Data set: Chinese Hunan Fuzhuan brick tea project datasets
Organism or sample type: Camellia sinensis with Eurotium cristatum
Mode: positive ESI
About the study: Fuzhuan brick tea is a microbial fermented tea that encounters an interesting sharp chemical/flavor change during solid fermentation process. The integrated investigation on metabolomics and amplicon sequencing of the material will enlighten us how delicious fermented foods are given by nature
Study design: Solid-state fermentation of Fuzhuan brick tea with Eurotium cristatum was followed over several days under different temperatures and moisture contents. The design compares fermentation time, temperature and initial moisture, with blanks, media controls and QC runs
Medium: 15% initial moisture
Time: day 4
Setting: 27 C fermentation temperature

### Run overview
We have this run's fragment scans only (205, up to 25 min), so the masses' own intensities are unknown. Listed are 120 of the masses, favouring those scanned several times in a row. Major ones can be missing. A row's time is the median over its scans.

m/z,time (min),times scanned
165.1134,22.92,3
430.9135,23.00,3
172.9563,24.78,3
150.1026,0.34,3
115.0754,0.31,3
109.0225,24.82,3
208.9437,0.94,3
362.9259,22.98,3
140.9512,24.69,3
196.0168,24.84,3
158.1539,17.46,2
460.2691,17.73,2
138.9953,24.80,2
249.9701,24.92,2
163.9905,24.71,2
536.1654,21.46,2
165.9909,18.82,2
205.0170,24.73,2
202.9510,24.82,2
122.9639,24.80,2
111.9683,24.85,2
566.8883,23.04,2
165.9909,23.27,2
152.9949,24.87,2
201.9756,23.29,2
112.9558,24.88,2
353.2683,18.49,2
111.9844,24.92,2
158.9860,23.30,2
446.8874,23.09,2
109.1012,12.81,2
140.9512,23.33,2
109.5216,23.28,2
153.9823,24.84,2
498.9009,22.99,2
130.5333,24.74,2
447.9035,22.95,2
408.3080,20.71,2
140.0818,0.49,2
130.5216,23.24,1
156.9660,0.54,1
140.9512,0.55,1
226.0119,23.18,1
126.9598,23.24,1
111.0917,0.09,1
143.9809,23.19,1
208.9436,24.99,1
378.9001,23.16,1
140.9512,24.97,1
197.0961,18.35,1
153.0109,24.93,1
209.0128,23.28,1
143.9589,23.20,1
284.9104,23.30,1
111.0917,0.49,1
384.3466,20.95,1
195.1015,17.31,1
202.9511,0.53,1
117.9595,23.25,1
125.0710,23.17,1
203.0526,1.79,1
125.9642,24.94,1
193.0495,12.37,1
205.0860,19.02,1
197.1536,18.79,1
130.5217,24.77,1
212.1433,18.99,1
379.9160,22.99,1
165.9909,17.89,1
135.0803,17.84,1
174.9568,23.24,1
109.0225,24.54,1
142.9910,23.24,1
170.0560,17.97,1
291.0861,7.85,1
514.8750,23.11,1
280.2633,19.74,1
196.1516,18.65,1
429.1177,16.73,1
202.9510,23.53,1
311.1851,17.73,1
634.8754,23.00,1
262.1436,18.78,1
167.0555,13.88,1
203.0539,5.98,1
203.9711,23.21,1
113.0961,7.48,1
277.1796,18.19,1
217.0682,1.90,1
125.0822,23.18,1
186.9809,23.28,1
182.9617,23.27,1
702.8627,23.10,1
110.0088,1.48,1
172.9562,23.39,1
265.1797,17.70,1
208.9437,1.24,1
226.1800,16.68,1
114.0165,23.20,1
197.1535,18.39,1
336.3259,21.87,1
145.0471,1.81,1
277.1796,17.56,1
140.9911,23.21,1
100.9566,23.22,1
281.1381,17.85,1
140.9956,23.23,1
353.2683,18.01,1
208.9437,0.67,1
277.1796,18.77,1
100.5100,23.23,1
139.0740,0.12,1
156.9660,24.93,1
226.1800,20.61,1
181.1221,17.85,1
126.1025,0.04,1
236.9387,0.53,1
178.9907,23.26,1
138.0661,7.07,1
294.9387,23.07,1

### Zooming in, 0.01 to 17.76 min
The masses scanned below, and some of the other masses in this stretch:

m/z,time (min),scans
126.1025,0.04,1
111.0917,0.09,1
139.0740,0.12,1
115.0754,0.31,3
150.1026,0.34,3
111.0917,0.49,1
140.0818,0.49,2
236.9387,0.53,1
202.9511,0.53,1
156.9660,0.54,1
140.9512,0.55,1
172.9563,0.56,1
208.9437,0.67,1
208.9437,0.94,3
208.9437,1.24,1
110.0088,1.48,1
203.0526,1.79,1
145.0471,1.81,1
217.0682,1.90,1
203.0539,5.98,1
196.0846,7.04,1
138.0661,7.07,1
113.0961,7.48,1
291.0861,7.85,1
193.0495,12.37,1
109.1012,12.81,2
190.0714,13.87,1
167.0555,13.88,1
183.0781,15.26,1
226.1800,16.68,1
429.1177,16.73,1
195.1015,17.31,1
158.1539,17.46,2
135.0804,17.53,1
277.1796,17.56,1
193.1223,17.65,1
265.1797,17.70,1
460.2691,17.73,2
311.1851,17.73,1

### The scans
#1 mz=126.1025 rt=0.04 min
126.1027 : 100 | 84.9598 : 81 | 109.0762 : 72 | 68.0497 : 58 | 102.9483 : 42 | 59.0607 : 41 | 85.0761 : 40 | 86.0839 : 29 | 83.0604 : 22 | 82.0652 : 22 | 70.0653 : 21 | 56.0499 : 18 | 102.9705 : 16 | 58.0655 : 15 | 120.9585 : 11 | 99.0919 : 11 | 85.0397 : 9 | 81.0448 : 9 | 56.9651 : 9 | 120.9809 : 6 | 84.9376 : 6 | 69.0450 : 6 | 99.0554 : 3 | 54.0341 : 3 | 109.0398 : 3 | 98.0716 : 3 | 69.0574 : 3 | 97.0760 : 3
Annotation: Composition C6H12N3+; not identified further. Confidence 1.00. Likely class: Organonitrogen compounds.
Peak assignments:
56.0499 = C3H6N+ (loss of C3H6N2)
58.0655 = C3H8N+ (loss of C3H4N2)
59.0607 = C2H7N2+ (loss of C4H5N)
68.0497 = C4H6N+ (loss of C2H6N2)
69.0450 = C3H5N2+ (loss of C3H7N)
70.0653 = C4H8N+ (loss of C2H4N2)
81.0448 = C4H5N2+ (loss of C2H7N)
82.0652 = C5H8N+ (loss of CH4N2)
83.0604 = C4H7N2+ (loss of C2H5N)
85.0761 = C4H9N2+ (loss of C2H3N)
99.0919 = C5H11N2+ (loss of HCN)
109.0762 = C6H9N2+ (loss of NH3)
126.1027 = C6H12N3+ precursor

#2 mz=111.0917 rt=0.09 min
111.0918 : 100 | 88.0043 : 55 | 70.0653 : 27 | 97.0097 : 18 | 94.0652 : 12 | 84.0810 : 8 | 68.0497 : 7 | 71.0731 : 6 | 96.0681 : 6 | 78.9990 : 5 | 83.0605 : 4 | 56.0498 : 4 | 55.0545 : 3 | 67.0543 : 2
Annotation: Composition C6H11N2+; not identified further.

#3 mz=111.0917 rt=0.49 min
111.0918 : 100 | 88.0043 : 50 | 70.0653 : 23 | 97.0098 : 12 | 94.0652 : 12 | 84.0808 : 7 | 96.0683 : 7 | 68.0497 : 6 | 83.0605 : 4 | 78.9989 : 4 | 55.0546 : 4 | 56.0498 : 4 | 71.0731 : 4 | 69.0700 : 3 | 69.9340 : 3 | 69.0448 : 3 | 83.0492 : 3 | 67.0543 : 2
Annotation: Composition C6H11N2+; not identified further.

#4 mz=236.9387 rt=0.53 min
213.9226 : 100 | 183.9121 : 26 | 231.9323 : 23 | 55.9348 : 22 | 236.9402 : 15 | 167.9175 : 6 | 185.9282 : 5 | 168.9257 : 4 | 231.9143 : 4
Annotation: Likely inorganic or metal-containing ion. Confidence 0.80.

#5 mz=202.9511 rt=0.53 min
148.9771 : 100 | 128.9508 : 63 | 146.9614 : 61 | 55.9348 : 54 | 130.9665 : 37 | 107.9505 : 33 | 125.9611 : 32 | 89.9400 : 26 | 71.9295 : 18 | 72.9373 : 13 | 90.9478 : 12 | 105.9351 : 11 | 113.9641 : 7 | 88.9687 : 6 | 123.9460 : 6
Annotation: Likely inorganic or metal-containing ion. Confidence 0.80.

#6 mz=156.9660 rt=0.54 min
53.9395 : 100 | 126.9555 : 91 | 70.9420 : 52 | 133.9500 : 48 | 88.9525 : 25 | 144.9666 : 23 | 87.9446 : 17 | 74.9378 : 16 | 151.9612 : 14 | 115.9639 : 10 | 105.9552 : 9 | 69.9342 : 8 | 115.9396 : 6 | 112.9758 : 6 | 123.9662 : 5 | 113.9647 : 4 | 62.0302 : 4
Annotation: Likely inorganic or metal-containing ion. Confidence 0.80.

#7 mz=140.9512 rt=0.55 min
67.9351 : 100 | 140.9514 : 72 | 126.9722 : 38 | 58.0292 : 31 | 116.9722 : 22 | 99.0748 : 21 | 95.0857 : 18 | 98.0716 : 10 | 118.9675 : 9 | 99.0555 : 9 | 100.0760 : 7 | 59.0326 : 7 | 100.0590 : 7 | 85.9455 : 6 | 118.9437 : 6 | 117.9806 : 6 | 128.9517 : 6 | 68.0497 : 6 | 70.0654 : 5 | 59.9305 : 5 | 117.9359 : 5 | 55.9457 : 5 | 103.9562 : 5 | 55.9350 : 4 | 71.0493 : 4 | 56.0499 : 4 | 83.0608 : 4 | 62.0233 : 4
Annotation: Probably not a sample metabolite as such: chromium adduct ion, CrC2H3NO3+. Confidence 0.77.

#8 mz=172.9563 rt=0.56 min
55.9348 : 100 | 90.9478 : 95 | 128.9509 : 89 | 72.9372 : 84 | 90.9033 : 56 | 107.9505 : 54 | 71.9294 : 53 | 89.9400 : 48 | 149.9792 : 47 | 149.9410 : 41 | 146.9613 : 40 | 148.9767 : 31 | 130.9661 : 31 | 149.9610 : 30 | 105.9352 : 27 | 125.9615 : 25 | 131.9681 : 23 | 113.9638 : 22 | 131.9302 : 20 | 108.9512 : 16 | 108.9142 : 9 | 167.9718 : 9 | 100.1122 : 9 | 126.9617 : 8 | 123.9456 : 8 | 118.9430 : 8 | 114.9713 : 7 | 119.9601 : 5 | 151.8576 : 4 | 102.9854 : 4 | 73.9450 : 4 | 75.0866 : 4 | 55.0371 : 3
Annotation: Likely inorganic or metal-containing ion. Confidence 0.65.

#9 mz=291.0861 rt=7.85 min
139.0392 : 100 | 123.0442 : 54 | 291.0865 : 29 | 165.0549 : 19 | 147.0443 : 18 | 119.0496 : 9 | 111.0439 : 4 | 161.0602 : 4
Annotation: C15H14O6, seen as [M+H]+. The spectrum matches epicatechin, Oc1cc(O)c2c(c1)OC(c1ccc(O)c(O)c1)C(O)C2 (MSI level 2).
Peak assignments:
123.0442 = C7H7O2+
139.0392 = C7H7O3+
147.0443 = C9H7O2+
161.0602 = C10H9O2+
165.0549 = C9H9O3+
291.0865 = C15H15O6+ precursor

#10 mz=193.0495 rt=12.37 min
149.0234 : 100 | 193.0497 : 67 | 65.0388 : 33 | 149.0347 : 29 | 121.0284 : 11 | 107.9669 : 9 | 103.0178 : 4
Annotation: Composition C10H9O4+; not identified further. Confidence 1.00. Likely class: Benzene and substituted derivatives.
Peak assignments:
65.0388 = C5H5+
121.0284 = C7H5O2+ (loss of C3H4O2)
149.0234 = C8H5O3+ (loss of C2H4O)
193.0497 = C10H9O4+ precursor

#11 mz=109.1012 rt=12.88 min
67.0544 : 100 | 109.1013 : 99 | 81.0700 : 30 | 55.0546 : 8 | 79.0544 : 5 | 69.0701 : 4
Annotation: Composition C8H13+; not identified further. Confidence 1.00.
Peak assignments:
55.0546 = C4H7+ (loss of C4H6)
67.0544 = C5H7+ (loss of C3H6)
79.0544 = C6H7+ (loss of C2H6)
81.0700 = C6H9+ (loss of C2H4)
109.1013 = C8H13+ precursor

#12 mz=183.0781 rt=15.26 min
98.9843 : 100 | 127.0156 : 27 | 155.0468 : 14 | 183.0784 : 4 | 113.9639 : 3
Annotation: Triethyl phosphate, CCOP(=O)(OCC)OCC; C6H15O4P, [M+H]+. No standard was run. Confidence 0.98.
Candidates for C6H15O4P [M+H]+, with the chance of each:
Triethyl phosphate, CCOP(=O)(OCC)OCC 0.98
none of these 0.02
Peak assignments:
98.9843 = H4O4P+ (loss of C6H12)
127.0156 = C2H8O4P+ (loss of C4H8)
155.0468 = C4H12O4P+ (loss of C2H4)
183.0784 = C6H16O4P+ precursor

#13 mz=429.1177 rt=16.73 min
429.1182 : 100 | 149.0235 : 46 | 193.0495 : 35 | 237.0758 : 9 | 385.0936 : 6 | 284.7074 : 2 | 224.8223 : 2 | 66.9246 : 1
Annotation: Composition C22H21O9+; not identified further. Confidence 0.98.
Peak assignments:
149.0235 = C8H5O3+
193.0495 = C10H9O4+
237.0758 = C12H13O5+
385.0936 = C20H17O8+ (loss of C2H4O)
429.1182 = C22H21O9+ precursor

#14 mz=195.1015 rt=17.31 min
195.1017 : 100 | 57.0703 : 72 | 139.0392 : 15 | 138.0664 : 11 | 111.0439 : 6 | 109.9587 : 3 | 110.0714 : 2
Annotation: C11H15O3+; most likely C11H14O3 as [M+H]+. No structure assigned. Confidence 0.97.
Peak assignments:
57.0703 = C4H9+
111.0439 = C6H7O2+ (loss of C5H8O)
139.0392 = C7H7O3+ (loss of C4H8)
195.1017 = C11H15O3+ precursor

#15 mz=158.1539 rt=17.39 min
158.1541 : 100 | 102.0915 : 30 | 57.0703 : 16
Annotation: C9H20NO+; most likely C9H19NO as [M+H]+. No structure assigned. Confidence 0.97.
Peak assignments:
57.0703 = C4H9+
102.0915 = C5H12NO+ (loss of C4H8)
158.1541 = C9H20NO+ precursor

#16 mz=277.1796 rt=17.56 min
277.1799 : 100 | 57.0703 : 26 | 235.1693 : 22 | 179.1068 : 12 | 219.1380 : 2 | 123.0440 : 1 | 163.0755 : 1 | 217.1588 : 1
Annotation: Composition C17H25O3+; not identified further. Confidence 0.99.
Peak assignments:
57.0703 = C4H9+
123.0440 = C7H7O2+
163.0755 = C10H11O2+
179.1068 = C11H15O2+ (loss of C6H10O)
217.1588 = C15H21O+ (loss of C2H4O2)
219.1380 = C14H19O2+ (loss of C3H6O)
235.1693 = C15H23O2+ (loss of C2H2O)
277.1799 = C17H25O3+ precursor

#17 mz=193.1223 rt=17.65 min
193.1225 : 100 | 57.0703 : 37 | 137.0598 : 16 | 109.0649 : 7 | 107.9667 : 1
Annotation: C12H17O2+; most likely C12H16O2 as [M+H]+. No structure assigned. Confidence 0.97. Likely class: Benzene and substituted derivatives.
Candidates for C12H16O2 [M+H]+, with the chance of each:
3-tert-butyl-4-methoxybenzaldehyde, COc1ccc(C=O)cc1C(C)(C)C 0.10
5-tert-butyl-2-methoxybenzaldehyde, COc1ccc(C(C)(C)C)cc1C=O 0.05
none of these 0.85
Peak assignments:
57.0703 = C4H9+
109.0649 = C7H9O+ (loss of C5H8O)
137.0598 = C8H9O2+ (loss of C4H8)
193.1225 = C12H17O2+ precursor

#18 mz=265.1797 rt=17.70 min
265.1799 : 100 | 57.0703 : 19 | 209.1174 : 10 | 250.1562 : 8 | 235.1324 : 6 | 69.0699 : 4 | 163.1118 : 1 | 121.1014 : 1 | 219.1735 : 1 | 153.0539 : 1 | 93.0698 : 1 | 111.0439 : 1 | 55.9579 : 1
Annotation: Composition C16H25O3+; not identified further. Confidence 0.99.
Peak assignments:
57.0703 = C4H9+
69.0699 = C5H9+
121.1014 = C9H13+
153.0539 = C8H9O3+
163.1118 = C11H15O+
209.1174 = C12H17O3+ (loss of C4H8)
235.1324 = C14H19O3+ (loss of C2H6)
250.1562 = C15H22O3+•
265.1799 = C16H25O3+ precursor

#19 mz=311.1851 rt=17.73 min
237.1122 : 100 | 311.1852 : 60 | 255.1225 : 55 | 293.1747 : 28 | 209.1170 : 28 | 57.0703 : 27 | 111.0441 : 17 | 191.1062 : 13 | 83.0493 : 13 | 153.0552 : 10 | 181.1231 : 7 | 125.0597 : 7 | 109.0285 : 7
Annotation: Composition C17H27O5+; not identified further. Confidence 0.99.
Peak assignments:
57.0703 = C4H9+
83.0493 = C5H7O+
109.0285 = C6H5O2+
111.0441 = C6H7O2+
125.0597 = C7H9O2+
153.0552 = C8H9O3+
181.1231 = C11H17O2+
191.1062 = C12H15O2+
209.1170 = C12H17O3+
237.1122 = C13H17O4+ (loss of C4H10O)
255.1225 = C13H19O5+ (loss of C4H8)
293.1747 = C17H25O4+ (loss of H2O)
311.1852 = C17H27O5+ precursor

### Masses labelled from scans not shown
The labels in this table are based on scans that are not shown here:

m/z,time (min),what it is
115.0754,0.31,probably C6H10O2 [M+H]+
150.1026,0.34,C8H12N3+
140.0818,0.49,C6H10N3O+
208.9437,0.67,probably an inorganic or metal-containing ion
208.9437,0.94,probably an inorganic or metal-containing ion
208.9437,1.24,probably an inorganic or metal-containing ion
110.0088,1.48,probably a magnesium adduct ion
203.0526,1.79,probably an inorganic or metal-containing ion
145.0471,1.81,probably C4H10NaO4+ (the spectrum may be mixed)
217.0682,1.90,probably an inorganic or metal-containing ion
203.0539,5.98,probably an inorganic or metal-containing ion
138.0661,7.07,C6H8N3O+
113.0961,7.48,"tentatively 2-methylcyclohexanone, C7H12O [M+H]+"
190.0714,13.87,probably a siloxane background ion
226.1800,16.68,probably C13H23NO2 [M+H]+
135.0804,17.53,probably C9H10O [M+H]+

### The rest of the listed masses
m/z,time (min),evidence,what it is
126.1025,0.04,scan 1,C6H12N3+
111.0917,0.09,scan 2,probably C6H11N2+
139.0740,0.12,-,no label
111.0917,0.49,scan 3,probably C6H11N2+
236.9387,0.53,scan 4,probably an inorganic or metal-containing ion
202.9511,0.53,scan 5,probably an inorganic or metal-containing ion
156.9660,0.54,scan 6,probably an inorganic or metal-containing ion
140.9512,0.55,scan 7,probably a chromium adduct ion
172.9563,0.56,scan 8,probably an inorganic or metal-containing ion
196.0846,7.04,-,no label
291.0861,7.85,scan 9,"putatively epicatechin, C15H14O6 [M+H]+"
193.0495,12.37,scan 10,C10H9O4+
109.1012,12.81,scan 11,C8H13+
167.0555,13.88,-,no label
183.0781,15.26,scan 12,"Triethyl phosphate, C6H15O4P [M+H]+, usually a lab contaminant"
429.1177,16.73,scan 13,C22H21O9+
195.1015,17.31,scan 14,probably C11H14O3 [M+H]+
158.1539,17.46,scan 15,probably C9H19NO [M+H]+
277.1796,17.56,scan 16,C17H25O3+
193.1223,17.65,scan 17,probably C12H16O2 [M+H]+
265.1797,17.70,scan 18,C16H25O3+
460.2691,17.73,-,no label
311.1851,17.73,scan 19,C17H27O5+